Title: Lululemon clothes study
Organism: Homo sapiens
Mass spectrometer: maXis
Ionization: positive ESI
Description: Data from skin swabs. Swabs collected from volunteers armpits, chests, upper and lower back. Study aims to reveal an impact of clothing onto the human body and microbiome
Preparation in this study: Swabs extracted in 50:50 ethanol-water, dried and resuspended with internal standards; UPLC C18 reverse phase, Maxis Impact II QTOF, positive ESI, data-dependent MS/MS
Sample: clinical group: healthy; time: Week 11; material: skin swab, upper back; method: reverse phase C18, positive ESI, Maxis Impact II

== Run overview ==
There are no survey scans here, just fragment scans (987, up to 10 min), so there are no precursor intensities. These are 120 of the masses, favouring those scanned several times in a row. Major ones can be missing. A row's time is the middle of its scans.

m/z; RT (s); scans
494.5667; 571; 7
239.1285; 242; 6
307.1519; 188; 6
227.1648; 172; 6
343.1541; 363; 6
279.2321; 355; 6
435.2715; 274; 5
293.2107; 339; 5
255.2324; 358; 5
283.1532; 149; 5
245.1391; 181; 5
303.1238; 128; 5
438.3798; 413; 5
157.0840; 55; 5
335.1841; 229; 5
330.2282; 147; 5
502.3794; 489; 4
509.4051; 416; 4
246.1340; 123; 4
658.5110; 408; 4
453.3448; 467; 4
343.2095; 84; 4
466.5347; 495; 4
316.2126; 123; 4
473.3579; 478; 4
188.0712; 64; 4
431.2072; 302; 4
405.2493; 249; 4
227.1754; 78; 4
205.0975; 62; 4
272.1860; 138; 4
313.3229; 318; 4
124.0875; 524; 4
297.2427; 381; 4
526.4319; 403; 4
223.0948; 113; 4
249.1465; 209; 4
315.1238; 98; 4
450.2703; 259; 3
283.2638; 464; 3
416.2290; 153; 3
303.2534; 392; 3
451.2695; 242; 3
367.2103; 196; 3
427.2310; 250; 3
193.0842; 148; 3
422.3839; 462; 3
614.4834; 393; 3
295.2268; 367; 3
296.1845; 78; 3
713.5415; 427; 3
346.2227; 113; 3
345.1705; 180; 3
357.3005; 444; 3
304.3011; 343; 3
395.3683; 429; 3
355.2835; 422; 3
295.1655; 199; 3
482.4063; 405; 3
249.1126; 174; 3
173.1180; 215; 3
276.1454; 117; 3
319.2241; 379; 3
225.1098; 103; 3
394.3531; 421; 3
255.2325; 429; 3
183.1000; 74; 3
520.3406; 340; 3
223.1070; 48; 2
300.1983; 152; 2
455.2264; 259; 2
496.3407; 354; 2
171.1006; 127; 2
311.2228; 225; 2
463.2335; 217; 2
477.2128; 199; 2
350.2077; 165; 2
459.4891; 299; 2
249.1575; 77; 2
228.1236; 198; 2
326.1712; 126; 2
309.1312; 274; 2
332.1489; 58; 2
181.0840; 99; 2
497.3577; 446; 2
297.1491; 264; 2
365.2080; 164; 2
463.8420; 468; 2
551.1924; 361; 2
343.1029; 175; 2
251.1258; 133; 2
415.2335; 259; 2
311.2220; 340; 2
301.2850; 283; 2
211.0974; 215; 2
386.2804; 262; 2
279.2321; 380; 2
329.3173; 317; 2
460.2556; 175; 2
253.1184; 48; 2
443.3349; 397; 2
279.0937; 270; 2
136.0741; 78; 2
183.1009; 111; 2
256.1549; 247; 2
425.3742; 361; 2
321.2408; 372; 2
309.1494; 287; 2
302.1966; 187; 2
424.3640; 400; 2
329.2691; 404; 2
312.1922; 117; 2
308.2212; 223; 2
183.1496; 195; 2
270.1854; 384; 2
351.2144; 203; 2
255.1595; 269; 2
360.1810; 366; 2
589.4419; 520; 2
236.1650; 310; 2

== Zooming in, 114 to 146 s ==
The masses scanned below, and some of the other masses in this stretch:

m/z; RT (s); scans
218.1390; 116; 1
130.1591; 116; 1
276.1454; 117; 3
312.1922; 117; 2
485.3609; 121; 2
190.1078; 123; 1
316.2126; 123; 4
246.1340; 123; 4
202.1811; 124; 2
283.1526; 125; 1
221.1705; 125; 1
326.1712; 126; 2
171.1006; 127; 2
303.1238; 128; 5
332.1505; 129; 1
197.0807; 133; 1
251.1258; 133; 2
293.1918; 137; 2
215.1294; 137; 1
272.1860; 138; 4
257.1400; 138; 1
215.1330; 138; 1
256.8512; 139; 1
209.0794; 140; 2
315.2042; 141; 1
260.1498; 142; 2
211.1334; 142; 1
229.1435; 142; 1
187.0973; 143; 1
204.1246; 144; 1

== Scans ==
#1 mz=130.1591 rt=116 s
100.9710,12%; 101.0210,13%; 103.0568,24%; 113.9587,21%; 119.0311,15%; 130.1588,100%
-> Best ion formula, uncertain: C8H20N+.

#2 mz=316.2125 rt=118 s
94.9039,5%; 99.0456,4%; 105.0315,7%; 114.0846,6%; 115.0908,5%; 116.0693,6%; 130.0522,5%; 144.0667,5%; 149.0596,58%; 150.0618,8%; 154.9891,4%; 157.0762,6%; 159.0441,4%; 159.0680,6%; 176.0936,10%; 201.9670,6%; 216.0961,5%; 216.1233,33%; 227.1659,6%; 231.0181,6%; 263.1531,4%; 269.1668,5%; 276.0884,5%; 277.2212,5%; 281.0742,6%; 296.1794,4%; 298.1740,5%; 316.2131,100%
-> Tentatively COC(=O)CCC(=O)OCCN1C(C)(C)CC(O)CC1(C)C (C16H29NO5, [M+H]+). A better scan would help confirm this.
Candidates for C16H29NO5 [M+H]+, with the chance of each: COC(=O)CCC(=O)OCCN1C(C)(C)CC(O)CC1(C)C: 59%; other: 41%
Peak assignments: 99.0456: C5H7O2+; 116.0693: C5H10NO2+; 144.0667: C6H10NO3+; 149.0596: C9H9O2+; 159.0441: C10H7O2+; 176.0936: C7H14NO4+; 216.1233: C10H18NO4+; 227.1659: C13H23O3+; 316.2131: C16H30NO5+ precursor

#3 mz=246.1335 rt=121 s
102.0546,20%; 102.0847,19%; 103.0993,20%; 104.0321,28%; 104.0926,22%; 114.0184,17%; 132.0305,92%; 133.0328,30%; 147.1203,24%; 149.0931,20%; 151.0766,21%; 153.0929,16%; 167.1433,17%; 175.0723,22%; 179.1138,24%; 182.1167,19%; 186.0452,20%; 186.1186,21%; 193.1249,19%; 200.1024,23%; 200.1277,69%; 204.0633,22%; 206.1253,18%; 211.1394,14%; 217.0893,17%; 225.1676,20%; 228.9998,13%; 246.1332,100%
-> Best ion formula, uncertain: C11H20NO5+. A better scan would help confirm this.

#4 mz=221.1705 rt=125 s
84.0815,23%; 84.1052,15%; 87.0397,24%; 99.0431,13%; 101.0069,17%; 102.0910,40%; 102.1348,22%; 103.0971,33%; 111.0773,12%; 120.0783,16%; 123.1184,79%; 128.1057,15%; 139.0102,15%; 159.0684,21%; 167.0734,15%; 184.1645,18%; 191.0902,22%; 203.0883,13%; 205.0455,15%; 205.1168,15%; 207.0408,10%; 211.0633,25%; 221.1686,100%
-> Small ions: 103.0971 C3H11N4+.

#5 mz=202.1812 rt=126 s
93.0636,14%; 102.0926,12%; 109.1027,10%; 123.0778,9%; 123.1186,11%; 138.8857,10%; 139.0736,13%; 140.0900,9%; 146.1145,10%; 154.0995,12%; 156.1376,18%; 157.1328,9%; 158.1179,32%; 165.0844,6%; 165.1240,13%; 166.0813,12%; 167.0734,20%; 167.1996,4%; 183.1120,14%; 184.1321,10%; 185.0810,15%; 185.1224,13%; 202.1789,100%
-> Best ion formula, uncertain: C11H24NO2+. A better scan would help confirm this.

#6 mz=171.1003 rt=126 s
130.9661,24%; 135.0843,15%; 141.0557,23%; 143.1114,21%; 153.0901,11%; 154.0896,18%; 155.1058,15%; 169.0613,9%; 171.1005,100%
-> Best ion formula, uncertain: C9H15O3+. A better scan would help confirm this.

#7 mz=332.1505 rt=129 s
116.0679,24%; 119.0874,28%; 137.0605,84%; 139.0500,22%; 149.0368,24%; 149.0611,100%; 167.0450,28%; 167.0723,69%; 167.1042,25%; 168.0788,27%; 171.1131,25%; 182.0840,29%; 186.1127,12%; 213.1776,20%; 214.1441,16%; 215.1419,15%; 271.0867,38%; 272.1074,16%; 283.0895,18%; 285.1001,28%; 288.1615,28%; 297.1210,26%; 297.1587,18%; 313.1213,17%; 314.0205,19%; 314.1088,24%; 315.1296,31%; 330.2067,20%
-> Best ion formula, uncertain: C18H22NO5+. A better scan would help confirm this.
Peak assignments: 119.0874: C9H11+; 137.0605: C8H9O2+; 149.0611: C9H9O2+; 186.1127: C9H16NO3+; 215.1419: C15H19O+; 288.1615: C17H22NO3+

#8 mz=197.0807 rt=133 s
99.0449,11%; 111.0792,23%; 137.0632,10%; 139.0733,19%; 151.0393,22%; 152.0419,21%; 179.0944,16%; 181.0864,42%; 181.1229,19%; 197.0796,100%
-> Best ion formula, uncertain: C10H13O4+.

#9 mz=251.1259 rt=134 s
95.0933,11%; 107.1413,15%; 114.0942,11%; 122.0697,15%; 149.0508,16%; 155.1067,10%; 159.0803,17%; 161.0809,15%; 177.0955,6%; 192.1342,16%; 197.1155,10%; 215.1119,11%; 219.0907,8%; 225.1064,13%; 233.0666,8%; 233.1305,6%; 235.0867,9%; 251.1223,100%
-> Best ion formula, uncertain: C12H20NaO4+. A better scan would help confirm this.

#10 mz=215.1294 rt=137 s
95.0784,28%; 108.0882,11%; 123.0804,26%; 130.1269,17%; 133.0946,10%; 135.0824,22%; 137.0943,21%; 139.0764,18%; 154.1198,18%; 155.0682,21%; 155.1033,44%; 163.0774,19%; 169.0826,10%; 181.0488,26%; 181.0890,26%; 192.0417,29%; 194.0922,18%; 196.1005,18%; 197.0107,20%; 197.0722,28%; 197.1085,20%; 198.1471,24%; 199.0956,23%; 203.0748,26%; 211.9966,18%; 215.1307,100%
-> Best ion formula, uncertain: C11H19O4+. A better scan would help confirm this. Some main peaks are unassigned, so the spectrum may be mixed.

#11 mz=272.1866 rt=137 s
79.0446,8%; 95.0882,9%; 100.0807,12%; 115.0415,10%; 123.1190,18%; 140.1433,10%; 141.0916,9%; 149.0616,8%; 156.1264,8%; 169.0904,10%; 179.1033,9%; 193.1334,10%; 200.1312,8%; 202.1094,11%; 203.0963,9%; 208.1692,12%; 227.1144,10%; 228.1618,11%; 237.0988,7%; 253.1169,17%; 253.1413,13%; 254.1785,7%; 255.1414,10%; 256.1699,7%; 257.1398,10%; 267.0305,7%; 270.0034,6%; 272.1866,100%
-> Mass differences fit H2O to 254.1785, CH2O2 + H2O to 208.1692, C5H8O4 to 140.1433. Small ions: 140.1433 C9H18N+.

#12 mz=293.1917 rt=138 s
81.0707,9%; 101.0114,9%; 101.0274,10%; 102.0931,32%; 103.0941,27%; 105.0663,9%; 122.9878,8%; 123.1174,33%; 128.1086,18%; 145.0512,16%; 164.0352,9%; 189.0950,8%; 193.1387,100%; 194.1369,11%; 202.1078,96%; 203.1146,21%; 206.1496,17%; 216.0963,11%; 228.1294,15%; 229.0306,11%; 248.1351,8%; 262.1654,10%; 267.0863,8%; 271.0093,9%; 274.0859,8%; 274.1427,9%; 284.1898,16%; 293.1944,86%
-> Small ions: 123.1174 C9H15+, 102.0931 C5H12NO+, 81.0707 C6H9+.

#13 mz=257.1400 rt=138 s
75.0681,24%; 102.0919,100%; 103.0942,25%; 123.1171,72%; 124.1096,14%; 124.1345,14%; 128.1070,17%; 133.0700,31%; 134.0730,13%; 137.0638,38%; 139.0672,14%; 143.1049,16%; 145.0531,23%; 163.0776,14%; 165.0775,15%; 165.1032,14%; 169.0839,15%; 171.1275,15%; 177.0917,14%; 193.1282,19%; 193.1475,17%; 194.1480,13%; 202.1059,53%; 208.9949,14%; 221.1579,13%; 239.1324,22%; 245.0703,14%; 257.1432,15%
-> Best ion formula, uncertain: C13H21O5+. A better scan would help confirm this. Some main peaks are unassigned, so the spectrum may be mixed.

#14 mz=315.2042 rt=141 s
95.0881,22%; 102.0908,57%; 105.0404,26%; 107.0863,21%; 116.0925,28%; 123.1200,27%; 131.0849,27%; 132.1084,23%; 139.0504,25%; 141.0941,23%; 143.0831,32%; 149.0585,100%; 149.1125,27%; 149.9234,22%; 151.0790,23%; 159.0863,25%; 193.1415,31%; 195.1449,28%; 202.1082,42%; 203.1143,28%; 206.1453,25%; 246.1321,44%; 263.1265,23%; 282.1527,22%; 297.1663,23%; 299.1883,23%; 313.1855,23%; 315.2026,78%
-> Small ions: 107.0863 C8H11+.

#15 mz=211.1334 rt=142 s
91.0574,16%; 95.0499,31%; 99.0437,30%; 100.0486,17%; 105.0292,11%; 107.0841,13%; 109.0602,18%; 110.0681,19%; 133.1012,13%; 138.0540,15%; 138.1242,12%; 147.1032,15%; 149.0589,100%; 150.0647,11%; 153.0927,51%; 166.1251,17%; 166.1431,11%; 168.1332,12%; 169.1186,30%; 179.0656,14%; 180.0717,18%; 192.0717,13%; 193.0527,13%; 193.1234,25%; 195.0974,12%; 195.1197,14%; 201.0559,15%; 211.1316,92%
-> Best ion formula, uncertain: C12H19O3+.

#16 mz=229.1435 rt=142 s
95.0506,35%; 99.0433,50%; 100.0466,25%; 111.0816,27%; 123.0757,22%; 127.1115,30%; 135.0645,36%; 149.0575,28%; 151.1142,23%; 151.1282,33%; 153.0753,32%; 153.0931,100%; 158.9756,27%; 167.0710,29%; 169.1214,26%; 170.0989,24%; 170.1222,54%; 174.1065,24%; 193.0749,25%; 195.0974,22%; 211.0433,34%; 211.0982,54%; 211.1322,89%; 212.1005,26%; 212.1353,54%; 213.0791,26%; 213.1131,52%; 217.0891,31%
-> Composition C12H21O4+; not identified further. A better scan would help confirm this. Some main peaks are unassigned, so the spectrum may be mixed.

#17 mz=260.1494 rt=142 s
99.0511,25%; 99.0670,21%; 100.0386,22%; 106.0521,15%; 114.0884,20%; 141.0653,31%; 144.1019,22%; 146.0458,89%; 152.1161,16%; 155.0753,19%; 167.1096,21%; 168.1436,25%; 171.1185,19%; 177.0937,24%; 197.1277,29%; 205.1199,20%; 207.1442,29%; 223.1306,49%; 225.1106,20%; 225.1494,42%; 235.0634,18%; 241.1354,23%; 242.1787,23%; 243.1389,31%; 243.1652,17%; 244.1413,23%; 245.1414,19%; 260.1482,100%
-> Best ion formula, uncertain: C12H22NO5+. A better scan would help confirm this. Some main peaks are unassigned, so the spectrum may be mixed.

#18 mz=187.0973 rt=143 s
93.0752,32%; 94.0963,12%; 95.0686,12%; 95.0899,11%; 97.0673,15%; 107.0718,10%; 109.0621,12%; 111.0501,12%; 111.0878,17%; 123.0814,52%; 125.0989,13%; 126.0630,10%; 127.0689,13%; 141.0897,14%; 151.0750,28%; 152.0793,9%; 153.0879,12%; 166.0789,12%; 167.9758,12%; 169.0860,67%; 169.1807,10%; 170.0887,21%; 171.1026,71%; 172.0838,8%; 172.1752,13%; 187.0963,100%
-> Best ion formula, uncertain: C9H15O4+.

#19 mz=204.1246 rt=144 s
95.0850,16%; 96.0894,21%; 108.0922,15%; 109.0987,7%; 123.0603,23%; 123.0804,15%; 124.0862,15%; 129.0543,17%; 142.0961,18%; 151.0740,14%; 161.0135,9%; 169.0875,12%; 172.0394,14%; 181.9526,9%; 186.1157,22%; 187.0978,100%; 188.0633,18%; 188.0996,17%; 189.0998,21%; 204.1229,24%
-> Likely formula C9H14O4 ([M+NH4]+, ion C9H18NO4+). A better scan would help confirm this.
Candidates for C9H14O4 [M+NH4]+, with the chance of each: 5-(2-Methylpropyl)tetrahydro-2-oxo-3-furancarboxylic acid, CC(C)CC1CC(C(=O)O)C(=O)O1: 11%; 5-Butyltetrahydro-2-oxo-3-furancarboxylic acid, CCCCC1CC(C(=O)O)C(=O)O1: 4%; 3-(Carboxymethyl)-2,2-dimethylcyclobutanecarboxylic acid, CC1(C)C(CC(=O)O)CC1C(=O)O: 3%; 4-butyl-5-oxooxolane-2-carboxylic acid, CCCCC1CC(C(=O)O)OC1=O: 3%; other: 79%
Peak assignments: 95.0850: C7H11+; 123.0804: C8H11O+; 129.0543: C6H9O3+; 151.0740: C9H11O2+; 169.0875: C9H13O3+; 187.0978: C9H15O4+; 204.1229: C9H18NO4+ precursor

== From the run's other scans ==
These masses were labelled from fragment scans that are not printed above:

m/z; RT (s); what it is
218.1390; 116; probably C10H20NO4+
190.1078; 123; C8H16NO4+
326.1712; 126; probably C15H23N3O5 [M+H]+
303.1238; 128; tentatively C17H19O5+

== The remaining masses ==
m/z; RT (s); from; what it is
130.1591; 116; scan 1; tentatively C8H20N+
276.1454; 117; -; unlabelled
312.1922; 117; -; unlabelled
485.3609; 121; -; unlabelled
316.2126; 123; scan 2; tentatively COC(=O)CCC(=O)OCCN1C(C)(C)CC(O)CC1(C)C, C16H29NO5 [M+H]+, usually a lab contaminant
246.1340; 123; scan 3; tentatively C11H20NO5+
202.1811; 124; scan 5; tentatively C11H24NO2+
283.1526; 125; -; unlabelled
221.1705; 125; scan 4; unlabelled
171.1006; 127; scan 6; tentatively C9H15O3+
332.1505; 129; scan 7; tentatively C18H22NO5+
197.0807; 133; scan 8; tentatively C10H13O4+
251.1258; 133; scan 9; tentatively C12H20NaO4+
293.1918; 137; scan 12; unlabelled
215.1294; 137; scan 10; tentatively C11H19O4+ (the spectrum may be mixed)
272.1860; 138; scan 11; unlabelled
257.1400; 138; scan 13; tentatively C13H21O5+ (the spectrum may be mixed)
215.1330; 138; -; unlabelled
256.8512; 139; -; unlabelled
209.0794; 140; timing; probably [M+Na]+ of the molecule that gives 204.1246 (C9H14O4)
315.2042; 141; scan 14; unlabelled
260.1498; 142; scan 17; tentatively C12H22NO5+ (the spectrum may be mixed)
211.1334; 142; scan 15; tentatively C12H19O3+
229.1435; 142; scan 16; probably C12H21O4+ (the spectrum may be mixed)
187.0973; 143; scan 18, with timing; probably [M+H]+ of the molecule that gives 204.1246 (C9H14O4)
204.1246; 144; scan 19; probably C9H14O4 [M+NH4]+

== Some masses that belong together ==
- At 144 s, 3 masses probably come from one molecule, C9H14O4: 204.1246 [M+NH4]+, 187.0973 [M+H]+ and 209.0794 [M+Na]+.